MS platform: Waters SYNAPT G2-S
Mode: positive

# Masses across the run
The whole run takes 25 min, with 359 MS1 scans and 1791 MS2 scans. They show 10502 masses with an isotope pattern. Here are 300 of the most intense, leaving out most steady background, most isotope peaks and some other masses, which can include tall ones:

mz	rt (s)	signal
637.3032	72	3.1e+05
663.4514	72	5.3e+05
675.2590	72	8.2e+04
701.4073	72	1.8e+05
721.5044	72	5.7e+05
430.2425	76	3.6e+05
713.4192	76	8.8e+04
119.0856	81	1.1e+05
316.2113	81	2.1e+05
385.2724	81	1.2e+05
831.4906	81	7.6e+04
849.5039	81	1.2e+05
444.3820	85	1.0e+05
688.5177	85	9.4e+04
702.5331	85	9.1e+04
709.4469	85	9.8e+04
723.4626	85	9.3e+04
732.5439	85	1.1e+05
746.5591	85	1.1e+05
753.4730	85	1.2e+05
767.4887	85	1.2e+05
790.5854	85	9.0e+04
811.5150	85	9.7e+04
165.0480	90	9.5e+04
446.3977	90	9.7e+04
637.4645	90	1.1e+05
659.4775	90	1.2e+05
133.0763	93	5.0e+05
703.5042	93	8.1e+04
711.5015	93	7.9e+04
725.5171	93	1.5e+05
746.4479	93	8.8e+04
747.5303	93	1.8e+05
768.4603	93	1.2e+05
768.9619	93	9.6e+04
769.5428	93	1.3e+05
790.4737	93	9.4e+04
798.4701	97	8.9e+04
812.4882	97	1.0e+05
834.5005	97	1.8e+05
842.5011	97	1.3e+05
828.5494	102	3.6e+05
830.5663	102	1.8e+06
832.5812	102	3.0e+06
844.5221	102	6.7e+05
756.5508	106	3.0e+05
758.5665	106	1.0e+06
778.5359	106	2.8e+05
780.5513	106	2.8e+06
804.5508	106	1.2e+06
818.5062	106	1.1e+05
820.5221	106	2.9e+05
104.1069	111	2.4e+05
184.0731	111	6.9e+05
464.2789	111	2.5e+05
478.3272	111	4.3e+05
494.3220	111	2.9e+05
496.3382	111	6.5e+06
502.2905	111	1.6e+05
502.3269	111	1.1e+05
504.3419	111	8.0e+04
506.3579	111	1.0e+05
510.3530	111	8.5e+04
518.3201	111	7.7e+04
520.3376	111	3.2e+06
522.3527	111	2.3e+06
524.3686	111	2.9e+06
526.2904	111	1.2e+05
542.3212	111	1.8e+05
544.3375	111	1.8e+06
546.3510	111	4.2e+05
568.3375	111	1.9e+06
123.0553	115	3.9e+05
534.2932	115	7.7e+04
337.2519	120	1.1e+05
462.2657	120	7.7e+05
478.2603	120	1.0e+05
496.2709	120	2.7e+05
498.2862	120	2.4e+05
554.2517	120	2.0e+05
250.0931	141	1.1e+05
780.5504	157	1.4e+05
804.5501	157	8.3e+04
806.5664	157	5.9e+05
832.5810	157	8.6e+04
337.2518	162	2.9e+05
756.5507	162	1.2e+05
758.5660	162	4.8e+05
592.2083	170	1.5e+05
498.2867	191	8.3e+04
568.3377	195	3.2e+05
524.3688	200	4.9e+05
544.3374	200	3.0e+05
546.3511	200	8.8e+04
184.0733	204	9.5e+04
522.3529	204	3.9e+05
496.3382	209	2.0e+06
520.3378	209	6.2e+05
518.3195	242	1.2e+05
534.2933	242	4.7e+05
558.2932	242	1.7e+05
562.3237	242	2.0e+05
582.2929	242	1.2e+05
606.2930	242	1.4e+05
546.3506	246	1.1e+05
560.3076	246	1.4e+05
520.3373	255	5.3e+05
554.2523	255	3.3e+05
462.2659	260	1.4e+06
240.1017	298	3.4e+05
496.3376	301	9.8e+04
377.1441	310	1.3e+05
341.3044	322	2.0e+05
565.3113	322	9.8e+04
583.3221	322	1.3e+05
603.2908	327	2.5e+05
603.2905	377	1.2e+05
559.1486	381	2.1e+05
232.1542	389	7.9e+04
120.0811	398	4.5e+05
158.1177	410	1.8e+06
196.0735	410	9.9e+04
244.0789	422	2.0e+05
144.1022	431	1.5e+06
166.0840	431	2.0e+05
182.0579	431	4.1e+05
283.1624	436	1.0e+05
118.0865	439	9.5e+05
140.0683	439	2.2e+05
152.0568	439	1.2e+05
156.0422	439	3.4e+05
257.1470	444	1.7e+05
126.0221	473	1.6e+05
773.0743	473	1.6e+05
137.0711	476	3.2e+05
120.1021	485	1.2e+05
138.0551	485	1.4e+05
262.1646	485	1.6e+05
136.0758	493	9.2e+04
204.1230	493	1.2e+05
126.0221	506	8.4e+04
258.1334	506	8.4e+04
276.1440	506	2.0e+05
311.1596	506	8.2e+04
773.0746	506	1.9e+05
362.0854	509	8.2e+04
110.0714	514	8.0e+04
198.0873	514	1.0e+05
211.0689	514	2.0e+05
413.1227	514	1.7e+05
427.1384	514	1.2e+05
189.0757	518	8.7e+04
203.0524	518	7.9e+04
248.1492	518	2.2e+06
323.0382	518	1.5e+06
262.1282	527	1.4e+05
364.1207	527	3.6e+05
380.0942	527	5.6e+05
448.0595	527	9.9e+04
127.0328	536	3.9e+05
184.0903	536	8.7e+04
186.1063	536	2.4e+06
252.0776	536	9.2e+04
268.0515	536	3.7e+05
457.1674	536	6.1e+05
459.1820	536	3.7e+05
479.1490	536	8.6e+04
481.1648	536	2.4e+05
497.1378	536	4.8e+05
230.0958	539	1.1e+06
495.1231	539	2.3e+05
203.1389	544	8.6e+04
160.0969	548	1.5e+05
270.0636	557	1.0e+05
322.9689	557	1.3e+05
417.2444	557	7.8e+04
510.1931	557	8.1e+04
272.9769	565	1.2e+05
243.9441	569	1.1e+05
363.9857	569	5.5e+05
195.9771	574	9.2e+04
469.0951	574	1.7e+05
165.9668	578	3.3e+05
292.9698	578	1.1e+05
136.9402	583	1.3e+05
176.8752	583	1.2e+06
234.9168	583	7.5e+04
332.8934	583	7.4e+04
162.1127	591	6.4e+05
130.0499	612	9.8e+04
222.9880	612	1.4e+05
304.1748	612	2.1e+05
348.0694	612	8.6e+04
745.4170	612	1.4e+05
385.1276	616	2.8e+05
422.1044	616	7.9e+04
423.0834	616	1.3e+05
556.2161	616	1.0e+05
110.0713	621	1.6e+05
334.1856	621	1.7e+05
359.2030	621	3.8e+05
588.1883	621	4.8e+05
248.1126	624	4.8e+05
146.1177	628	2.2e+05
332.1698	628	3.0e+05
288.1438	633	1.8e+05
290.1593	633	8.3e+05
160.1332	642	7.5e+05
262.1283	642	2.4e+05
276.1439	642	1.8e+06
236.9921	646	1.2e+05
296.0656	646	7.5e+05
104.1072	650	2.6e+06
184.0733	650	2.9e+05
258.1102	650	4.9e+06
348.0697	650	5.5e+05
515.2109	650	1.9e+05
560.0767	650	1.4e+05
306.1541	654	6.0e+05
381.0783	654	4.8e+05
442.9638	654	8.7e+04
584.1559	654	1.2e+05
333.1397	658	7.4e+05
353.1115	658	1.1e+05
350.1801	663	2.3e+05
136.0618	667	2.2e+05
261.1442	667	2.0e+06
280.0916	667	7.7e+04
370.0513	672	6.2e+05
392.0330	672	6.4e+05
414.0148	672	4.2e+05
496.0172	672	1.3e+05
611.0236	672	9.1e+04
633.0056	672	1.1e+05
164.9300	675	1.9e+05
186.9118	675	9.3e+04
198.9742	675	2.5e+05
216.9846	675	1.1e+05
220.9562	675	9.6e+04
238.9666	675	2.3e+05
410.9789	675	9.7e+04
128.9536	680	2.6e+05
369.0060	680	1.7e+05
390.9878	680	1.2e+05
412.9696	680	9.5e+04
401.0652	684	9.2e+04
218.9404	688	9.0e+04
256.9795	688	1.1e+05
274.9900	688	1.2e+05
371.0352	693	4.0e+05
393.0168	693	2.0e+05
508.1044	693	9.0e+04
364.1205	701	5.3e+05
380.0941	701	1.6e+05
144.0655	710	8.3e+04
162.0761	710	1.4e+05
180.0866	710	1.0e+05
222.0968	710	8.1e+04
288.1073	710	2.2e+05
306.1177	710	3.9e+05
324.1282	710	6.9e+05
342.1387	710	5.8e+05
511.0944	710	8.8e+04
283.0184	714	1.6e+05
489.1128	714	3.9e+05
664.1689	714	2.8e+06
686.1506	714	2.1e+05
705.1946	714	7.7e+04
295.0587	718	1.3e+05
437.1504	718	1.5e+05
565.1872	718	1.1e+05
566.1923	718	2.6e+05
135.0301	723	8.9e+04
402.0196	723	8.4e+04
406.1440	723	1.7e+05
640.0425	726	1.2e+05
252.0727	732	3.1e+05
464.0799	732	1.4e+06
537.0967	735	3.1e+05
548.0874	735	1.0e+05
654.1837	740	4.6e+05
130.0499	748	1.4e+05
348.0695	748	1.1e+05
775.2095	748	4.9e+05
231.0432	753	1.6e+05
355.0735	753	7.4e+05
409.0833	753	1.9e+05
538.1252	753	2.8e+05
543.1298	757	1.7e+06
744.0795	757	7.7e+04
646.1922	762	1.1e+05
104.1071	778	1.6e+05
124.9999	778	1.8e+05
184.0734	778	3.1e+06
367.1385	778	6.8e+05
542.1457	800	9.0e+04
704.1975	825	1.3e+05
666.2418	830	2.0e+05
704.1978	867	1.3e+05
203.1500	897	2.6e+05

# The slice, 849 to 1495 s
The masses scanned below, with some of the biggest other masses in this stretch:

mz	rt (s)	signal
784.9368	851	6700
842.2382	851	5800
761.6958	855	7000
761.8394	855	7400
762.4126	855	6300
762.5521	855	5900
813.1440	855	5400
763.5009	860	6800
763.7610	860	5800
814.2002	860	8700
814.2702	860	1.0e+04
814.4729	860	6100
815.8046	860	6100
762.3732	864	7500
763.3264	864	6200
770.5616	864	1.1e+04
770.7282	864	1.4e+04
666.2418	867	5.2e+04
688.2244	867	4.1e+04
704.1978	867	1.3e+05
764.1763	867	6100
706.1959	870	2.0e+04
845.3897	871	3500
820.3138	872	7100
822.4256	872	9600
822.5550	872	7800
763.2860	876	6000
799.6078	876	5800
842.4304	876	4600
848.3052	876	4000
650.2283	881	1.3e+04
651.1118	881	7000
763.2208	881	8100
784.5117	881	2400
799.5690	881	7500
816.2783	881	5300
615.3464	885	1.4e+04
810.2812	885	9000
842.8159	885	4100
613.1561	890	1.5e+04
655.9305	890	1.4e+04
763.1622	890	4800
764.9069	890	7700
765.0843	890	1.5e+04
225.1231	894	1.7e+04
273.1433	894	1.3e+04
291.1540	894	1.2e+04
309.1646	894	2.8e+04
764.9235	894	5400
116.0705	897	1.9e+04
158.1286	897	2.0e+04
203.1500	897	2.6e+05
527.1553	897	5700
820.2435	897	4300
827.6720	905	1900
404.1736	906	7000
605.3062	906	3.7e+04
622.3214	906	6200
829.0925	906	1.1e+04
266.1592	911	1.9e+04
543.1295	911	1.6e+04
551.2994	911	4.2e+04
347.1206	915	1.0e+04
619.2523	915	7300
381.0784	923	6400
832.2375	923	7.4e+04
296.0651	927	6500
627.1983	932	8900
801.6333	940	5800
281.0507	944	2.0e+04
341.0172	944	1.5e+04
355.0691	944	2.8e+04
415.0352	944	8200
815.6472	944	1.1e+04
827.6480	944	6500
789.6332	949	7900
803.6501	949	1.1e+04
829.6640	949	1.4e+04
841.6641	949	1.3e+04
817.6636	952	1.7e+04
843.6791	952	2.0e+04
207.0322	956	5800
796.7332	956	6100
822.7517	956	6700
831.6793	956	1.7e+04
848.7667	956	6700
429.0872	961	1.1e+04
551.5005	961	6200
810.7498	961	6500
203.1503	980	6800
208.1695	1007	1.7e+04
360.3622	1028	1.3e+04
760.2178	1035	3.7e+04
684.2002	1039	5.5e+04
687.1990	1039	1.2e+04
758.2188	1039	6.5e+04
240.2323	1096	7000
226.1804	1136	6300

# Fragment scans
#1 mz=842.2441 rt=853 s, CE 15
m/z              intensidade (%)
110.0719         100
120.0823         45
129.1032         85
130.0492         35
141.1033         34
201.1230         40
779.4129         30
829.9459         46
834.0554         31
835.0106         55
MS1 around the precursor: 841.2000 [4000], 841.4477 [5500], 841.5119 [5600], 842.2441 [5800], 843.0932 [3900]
Low-mass fragments fit 130.0492 C5H8NO3+, 129.1032 C6H13N2O+. The spectrum may be mixed.

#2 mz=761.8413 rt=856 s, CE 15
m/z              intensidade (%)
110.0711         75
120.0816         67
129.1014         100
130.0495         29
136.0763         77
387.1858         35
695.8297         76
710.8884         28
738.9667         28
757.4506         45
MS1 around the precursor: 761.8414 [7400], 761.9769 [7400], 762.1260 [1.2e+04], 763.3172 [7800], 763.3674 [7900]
Low-mass fragments fit 136.0763 C8H10NO+, 130.0495 C5H8NO3+, 120.0816 C8H10N+, 110.0711 C5H8N3+. Often a marker: 136.0763 (tyrosine immonium), 120.0816 (phenylalanine immonium), 110.0711 (histidine immonium); isomers are possible. The spectrum may be mixed.

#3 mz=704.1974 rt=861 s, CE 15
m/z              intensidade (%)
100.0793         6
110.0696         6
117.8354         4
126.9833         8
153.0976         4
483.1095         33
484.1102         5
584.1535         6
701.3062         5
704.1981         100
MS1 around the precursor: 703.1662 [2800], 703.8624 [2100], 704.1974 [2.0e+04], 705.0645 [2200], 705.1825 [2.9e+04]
Not annotated. The spectrum may be mixed.

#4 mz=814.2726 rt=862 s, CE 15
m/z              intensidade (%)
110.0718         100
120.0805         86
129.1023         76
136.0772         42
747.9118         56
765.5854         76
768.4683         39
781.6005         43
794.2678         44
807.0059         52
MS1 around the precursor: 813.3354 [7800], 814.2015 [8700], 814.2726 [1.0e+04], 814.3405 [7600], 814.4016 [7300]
Losses from the precursor: HF to 794.2678. Low-mass fragments fit 120.0805 C8H10N+. Often a marker: 120.0805 (phenylalanine immonium); isomers are possible. The spectrum may be mixed.

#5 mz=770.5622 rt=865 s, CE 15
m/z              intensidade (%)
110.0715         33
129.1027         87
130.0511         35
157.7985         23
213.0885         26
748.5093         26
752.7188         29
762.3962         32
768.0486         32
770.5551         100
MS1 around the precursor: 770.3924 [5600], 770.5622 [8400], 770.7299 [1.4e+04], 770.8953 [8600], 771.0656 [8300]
Likely multiply charged ion. Another ion of the same compound would help confirm this. (p = 0.90) The spectrum may be mixed.

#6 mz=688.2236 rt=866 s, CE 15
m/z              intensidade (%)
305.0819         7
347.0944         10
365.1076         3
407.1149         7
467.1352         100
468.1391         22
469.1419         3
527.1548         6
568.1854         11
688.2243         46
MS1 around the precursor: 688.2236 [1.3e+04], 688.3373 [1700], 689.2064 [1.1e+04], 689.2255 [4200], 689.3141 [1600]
Best ion formula, uncertain: C24H43NNaO20+. Another ion of the same compound would help confirm this. (p = 0.52) The spectrum may be mixed.
Annotated peaks: 688.2243 precursor; 467.1352 C16H28NaO14+; 407.1149 C14H24NaO12+; 347.0944 C12H20NaO10+; 305.0819 C19H13O4+

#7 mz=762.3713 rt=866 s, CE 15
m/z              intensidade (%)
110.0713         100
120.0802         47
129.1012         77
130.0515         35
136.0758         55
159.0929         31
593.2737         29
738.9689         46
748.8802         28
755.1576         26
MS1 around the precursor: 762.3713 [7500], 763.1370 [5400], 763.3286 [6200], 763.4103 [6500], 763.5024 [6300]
Low-mass fragments fit 136.0758 C8H10NO+, 120.0802 C8H10N+, 110.0713 C5H8N3+. Often a marker: 136.0758 (tyrosine immonium), 120.0802 (phenylalanine immonium), 110.0713 (histidine immonium); isomers are possible. The spectrum may be mixed.

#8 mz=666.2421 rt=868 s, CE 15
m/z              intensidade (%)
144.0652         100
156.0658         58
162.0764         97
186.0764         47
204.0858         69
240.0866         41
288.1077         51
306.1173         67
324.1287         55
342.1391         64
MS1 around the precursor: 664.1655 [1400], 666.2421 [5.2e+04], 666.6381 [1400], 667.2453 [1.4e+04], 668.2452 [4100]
Appears at about the same time as scan 6, and together they fit one molecule, C24H43NO20, as [M+Na]+ there and [M+H]+ here. So this ion is probably C24H44NO20+.
Annotated peaks: 342.1391 C12H24NO10+; 324.1287 C12H22NO9+; 306.1173 C12H20NO8+; 288.1077 C12H18NO7+; 240.0866 C11H14NO5+; 204.0858 C8H14NO5+; 186.0764 C8H12NO4+; 162.0764 C6H12NO4+; 156.0658 C7H10NO3+; 144.0652 C6H10NO3+

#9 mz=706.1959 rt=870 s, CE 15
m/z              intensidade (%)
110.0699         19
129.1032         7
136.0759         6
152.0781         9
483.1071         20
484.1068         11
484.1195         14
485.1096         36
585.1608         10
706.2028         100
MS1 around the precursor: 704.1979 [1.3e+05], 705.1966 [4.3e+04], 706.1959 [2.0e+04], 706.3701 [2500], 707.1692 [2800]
Low-mass fragments fit 136.0759 C8H10NO+, 129.1032 C6H13N2O+. Often a marker: 136.0759 (tyrosine immonium); isomers are possible. The spectrum may be mixed.

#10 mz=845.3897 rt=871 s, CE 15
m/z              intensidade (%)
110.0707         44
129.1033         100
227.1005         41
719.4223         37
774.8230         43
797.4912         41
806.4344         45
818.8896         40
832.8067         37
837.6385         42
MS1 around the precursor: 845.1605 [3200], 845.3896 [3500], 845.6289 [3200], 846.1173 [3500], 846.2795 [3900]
Low-mass fragments fit 110.0707 C5H8N3+. Often a marker: 110.0707 (histidine immonium); isomers are possible. The spectrum may be mixed.

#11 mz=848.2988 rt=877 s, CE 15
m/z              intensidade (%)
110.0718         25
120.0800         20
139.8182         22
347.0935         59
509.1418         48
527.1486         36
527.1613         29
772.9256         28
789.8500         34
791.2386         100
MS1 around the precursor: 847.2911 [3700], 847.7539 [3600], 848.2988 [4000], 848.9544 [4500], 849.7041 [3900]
Low-mass fragments fit 120.0800 C8H10N+. Often a marker: 120.0800 (phenylalanine immonium); isomers are possible. The spectrum may be mixed.

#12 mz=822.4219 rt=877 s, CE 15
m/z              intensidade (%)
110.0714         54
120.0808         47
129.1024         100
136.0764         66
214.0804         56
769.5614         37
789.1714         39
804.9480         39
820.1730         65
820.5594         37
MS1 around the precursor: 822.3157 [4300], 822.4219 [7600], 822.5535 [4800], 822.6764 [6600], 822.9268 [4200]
Low-mass fragments fit 136.0764 C8H10NO+, 129.1024 C6H13N2O+, 120.0808 C8H10N+. Often a marker: 136.0764 (tyrosine immonium), 120.0808 (phenylalanine immonium); isomers are possible. The spectrum may be mixed.

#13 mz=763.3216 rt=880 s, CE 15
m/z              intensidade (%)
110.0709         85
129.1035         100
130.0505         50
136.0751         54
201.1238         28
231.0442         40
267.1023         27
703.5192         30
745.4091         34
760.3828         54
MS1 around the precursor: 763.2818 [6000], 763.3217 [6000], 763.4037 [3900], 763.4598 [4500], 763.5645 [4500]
Low-mass fragments fit 130.0505 C5H8NO3+, 110.0709 C5H8N3+. Often a marker: 110.0709 (histidine immonium); isomers are possible. The spectrum may be mixed.

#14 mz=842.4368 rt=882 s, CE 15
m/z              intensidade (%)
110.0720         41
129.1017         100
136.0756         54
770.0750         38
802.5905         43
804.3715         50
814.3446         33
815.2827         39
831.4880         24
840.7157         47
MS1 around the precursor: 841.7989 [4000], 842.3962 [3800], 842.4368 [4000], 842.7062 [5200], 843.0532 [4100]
No annotation. The spectrum may be mixed.

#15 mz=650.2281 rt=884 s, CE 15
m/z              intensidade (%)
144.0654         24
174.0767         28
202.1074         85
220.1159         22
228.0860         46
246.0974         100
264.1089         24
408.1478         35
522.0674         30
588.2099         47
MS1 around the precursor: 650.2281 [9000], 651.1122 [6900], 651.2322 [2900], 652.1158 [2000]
Low-mass fragments fit 144.0654 C6H10NO3+. The spectrum may be mixed.

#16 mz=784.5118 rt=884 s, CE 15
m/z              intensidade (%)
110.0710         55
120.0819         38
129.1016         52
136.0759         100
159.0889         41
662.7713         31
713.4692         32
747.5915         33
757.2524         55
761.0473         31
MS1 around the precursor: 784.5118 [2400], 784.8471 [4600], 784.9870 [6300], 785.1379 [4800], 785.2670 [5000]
Low-mass fragments fit 136.0759 C8H10NO+, 110.0710 C5H8N3+. Often a marker: 136.0759 (tyrosine immonium), 110.0710 (histidine immonium); isomers are possible. The spectrum may be mixed.

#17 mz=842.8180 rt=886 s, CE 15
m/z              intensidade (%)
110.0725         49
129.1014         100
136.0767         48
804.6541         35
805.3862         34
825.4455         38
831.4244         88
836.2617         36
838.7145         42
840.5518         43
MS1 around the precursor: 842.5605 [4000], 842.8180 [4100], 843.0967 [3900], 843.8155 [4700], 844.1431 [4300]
Low-mass fragments fit 136.0767 C8H10NO+. Often a marker: 136.0767 (tyrosine immonium); isomers are possible. The spectrum may be mixed.

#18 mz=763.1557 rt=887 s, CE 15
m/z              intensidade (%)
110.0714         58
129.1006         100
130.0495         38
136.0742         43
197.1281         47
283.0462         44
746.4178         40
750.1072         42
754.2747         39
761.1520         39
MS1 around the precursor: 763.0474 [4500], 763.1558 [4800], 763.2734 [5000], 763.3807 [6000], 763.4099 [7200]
Low-mass fragments fit 130.0495 C5H8NO3+. The spectrum may be mixed.

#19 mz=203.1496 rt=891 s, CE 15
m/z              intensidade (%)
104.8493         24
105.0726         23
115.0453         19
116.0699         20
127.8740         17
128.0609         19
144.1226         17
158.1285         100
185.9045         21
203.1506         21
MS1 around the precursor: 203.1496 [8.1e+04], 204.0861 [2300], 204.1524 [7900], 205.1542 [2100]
Composition C8H19N4O2+; not identified further. This scan alone may not settle the call. Some main peaks are unassigned, so the spectrum may be mixed.

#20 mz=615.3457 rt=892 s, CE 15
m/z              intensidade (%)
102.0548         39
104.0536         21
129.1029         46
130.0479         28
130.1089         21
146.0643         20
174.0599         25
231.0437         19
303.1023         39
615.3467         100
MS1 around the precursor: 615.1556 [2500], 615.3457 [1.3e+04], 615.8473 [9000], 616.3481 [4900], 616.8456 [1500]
Likely multiply charged ion. Another ion of the same compound would help confirm this. (p = 0.90) The spectrum may be mixed.

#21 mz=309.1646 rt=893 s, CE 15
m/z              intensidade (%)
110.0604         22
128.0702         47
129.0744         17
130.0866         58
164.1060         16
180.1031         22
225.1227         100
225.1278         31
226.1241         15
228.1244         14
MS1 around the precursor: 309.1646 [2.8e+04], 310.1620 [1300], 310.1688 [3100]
[M+H]+ of C12H24N2O7; best candidate, uncertain: fructosyl-lysine, NC(CCCCNCC(=O)C(O)C(O)C(O)CO)C(=O)O. (p = 0.58).
Chance of each structure for C12H24N2O7 [M+H]+: fructosyl-lysine, NC(CCCCNCC(=O)C(O)C(O)C(O)CO)C(=O)O 58%; not listed 42%
Annotated peaks: 228.1244 C11H18NO4+; 225.1227 C11H17N2O3+; 130.0866 C6H12NO2+; 128.0702 C6H10NO2+; 110.0604 C6H8NO+

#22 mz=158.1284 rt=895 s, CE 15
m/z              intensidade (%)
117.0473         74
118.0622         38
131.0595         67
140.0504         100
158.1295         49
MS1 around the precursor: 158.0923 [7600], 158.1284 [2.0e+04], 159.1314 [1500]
Elutes with scan 19, which has this ion among its fragments, so it may be a piece formed before the scan. From this scan alone: Composition C7H16N3O+; not identified further. Possibly formed in the source. Some main peaks are unassigned, so the spectrum may be mixed.

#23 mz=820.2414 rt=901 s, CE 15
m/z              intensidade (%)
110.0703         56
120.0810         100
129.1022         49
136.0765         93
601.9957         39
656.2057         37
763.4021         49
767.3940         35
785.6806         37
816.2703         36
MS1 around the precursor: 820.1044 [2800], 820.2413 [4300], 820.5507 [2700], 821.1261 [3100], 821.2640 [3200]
Low-mass fragments fit 136.0765 C8H10NO+, 120.0810 C8H10N+. Often a marker: 136.0765 (tyrosine immonium), 120.0810 (phenylalanine immonium); isomers are possible. The spectrum may be mixed.

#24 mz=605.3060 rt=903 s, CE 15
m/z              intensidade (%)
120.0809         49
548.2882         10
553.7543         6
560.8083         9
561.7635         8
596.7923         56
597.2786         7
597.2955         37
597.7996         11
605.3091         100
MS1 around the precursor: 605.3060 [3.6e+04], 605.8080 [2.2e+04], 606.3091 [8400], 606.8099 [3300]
Likely multiply charged ion. Another ion of the same compound would help confirm this. (p = 0.90)

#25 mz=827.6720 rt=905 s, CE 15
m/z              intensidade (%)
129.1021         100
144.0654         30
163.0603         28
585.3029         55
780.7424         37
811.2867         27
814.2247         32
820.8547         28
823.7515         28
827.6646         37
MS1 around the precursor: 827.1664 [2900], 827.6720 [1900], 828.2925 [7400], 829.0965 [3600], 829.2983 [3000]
Low-mass fragments fit 144.0654 C6H10NO3+. The spectrum may be mixed.

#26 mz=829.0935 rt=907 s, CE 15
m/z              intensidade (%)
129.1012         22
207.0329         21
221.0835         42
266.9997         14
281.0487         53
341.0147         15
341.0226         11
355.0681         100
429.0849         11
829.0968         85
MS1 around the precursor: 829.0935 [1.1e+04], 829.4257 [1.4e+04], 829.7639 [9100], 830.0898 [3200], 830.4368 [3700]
No confident match or formula. The spectrum may be mixed.

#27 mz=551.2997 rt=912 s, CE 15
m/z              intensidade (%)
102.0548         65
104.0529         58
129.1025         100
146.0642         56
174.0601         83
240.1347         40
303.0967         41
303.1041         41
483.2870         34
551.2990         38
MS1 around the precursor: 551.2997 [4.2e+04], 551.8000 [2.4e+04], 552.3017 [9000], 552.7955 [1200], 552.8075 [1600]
Likely multiply charged ion. Another ion of the same compound would help confirm this. (p = 0.90)

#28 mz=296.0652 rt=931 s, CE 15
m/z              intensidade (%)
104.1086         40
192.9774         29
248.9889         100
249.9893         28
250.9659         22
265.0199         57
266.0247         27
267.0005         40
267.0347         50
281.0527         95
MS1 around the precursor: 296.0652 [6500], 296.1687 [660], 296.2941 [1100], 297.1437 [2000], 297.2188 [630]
Unassigned.

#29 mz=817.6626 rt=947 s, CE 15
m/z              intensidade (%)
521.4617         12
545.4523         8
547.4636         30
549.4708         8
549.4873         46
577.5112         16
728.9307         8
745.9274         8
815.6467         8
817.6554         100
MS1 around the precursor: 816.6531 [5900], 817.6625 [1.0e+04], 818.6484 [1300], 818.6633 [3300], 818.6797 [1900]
No confident match or formula.

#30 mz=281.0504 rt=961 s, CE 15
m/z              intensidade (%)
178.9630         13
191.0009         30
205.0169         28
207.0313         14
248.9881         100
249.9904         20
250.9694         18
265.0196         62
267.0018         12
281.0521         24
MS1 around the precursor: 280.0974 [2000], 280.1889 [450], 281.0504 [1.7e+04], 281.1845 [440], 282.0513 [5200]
Best ion formula, uncertain: C20H10P+. Possibly formed in the source. Some main peaks are unassigned, so the spectrum may be mixed.

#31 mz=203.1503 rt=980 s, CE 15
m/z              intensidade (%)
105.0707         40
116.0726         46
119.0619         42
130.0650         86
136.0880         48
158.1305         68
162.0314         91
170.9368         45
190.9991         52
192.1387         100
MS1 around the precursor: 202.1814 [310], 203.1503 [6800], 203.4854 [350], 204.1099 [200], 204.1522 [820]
Losses from the precursor: CH3NO to 158.1305.

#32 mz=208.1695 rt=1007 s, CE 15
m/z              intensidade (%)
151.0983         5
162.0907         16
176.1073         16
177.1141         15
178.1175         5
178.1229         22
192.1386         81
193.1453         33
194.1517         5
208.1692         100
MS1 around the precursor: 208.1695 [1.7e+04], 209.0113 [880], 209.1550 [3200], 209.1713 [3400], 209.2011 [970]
Best ion formula, uncertain: C13H22NO+. (p = 0.57).
Chance of each structure for C13H21NO [M+H]+: CC(C)(C)c1ccc(O)c(C(C)(C)C)n1 (in silico) 13%; not listed 87%
Annotated peaks: 208.1692 precursor; 193.1453 C12H19NO+•; 192.1386 C12H18NO+; 178.1229 C11H16NO+

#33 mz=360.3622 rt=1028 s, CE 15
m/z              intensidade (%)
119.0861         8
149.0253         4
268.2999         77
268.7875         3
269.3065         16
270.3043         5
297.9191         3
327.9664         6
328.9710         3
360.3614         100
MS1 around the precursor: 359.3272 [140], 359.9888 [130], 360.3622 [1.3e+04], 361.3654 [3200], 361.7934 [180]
Tentatively Cetalkonium, CCCCCCCCCCCCCCCC[N+](C)(C)Cc1ccccc1 or a related isomer (C25H46N, [M]+). (p = 0.58). Likely class: Benzene and substituted derivatives.
Annotated peaks: 360.3614 precursor; 268.2999 C18H38N+; 119.0861 C9H11+

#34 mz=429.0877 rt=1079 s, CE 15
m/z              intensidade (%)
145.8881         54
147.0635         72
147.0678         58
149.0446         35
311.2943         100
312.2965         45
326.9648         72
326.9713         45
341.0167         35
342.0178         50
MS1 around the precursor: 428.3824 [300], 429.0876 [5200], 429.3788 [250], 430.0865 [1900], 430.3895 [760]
Unknown.

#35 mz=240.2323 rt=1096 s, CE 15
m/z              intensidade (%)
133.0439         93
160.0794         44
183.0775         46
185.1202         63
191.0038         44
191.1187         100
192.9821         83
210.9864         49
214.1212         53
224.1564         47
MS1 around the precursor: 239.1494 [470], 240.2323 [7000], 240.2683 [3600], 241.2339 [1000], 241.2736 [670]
No confident match or formula.

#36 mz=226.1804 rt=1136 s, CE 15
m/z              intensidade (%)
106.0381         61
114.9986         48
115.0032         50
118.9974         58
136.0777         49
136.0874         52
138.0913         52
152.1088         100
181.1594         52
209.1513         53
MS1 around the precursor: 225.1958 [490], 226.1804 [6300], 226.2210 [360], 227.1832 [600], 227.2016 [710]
Best ion formula, uncertain: C13H24NO2+. This scan alone may not settle the call. Some main peaks are unassigned, so the spectrum may be mixed.

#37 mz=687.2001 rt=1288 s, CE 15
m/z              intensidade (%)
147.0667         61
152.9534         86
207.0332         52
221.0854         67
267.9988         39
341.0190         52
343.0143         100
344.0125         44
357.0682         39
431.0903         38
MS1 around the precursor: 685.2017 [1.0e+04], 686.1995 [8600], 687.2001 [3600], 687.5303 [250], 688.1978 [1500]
Likely siloxane background ion. This scan alone may not settle the call. (p = 0.93)

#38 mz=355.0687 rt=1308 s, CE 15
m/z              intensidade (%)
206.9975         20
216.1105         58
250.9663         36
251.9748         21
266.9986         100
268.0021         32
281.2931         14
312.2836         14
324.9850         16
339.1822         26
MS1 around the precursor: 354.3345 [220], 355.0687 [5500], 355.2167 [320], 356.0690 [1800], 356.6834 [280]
Unassigned.

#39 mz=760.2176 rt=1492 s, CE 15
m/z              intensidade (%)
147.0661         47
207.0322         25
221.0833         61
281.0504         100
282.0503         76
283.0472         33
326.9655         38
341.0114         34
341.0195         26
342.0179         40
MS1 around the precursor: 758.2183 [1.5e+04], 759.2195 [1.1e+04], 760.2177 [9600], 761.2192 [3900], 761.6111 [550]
Likely siloxane background ion. (p = 0.95)

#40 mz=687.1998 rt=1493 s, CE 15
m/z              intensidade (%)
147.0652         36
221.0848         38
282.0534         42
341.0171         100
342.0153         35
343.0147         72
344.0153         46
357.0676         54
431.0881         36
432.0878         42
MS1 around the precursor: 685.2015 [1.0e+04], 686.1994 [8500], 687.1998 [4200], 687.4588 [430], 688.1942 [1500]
Likely siloxane background ion. This scan alone may not settle the call. (p = 0.93)

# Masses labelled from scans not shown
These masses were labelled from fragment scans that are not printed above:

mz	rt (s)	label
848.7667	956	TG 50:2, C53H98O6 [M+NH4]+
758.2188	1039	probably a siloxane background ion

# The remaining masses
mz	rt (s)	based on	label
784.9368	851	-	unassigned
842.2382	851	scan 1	unassigned
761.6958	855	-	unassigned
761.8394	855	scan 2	unassigned
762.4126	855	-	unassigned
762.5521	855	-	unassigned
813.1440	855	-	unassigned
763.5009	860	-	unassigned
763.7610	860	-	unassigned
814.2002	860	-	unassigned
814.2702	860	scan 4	unassigned
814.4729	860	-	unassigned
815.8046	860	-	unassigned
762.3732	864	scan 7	unassigned
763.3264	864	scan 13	unassigned
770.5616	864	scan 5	probably a multiply charged ion
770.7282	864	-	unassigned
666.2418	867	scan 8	tentatively C24H44NO20+, which with 688.2244 and 704.1978 fits [M+H]+ of C24H43NO20
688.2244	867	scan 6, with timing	probably [M+Na]+ of the molecule that gives 666.2418 (tentatively C24H43NO20)
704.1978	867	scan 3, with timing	probably [M+K]+ of the molecule that gives 666.2418 (tentatively C24H43NO20)
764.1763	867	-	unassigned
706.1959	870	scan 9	unassigned
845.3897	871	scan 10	unassigned
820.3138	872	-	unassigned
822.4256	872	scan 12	unassigned
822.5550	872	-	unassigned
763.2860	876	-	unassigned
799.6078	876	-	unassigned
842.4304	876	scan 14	unassigned
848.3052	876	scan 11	unassigned
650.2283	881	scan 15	unassigned
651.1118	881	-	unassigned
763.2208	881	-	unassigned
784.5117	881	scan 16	unassigned
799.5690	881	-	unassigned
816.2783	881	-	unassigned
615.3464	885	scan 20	probably a multiply charged ion
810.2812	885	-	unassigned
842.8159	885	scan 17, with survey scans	probably an isotope peak of 842.3091
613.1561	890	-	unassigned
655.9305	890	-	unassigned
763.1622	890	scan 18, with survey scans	probably an isotope peak of 762.6617
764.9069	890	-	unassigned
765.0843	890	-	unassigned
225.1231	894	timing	probably an in-source fragment of the molecule that gives 309.1646 (tentatively fructosyl-lysine)
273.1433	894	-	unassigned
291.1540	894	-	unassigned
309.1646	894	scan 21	tentatively fructosyl-lysine, C12H24N2O7 [M+H]+
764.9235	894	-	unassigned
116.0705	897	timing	probably an in-source fragment of the molecule that gives 203.1500 (C8H19N4O2+)
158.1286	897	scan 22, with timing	C7H16N3O+, probably an in-source fragment of the molecule that gives 203.1500 (C8H19N4O2+)
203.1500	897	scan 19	probably C8H19N4O2+ (the spectrum may be mixed)
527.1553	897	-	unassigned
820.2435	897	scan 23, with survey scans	probably an isotope peak of 819.9119
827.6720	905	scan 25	unassigned
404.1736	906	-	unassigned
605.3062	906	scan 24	probably a multiply charged ion
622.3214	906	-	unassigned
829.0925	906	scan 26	unassigned
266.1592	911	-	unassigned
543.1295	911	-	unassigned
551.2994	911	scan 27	probably a multiply charged ion
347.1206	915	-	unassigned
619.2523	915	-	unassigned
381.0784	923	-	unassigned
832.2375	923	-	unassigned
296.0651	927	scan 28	unassigned
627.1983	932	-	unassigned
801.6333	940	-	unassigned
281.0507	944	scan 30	tentatively C20H10P+ (the spectrum may be mixed)
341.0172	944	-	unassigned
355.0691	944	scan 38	unassigned
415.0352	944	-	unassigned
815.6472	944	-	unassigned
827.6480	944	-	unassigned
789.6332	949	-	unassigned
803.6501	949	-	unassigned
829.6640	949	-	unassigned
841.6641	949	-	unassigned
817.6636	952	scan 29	unassigned
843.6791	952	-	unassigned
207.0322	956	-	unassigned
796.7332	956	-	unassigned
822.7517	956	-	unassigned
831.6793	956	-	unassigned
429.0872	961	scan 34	unassigned
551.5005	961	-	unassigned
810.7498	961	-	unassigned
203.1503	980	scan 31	unassigned
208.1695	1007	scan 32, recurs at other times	tentatively C13H22NO+ (perhaps background, or a peak's tail)
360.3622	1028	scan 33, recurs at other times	tentatively Cetalkonium or an isomer, C25H46N [M]+, usually a lab contaminant (perhaps background, or a peak's tail)
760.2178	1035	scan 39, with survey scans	probably an isotope peak of 758.2188
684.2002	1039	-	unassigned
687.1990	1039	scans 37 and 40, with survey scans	probably an isotope peak of 684.2002
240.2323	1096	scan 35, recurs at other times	unassigned (perhaps background, or a peak's tail)
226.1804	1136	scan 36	tentatively C13H24NO2+ (the spectrum may be mixed)

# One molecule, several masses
- At 867 s, 3 masses probably come from one molecule, C24H43NO20: 666.2418 [M+H]+, 688.2244 [M+Na]+ and 704.1978 [M+K]+.
- At 894 s, 2 masses probably come from one molecule, tentatively fructosyl-lysine (C12H24N2O7): 309.1646 [M+H]+ and 225.1231 fragment.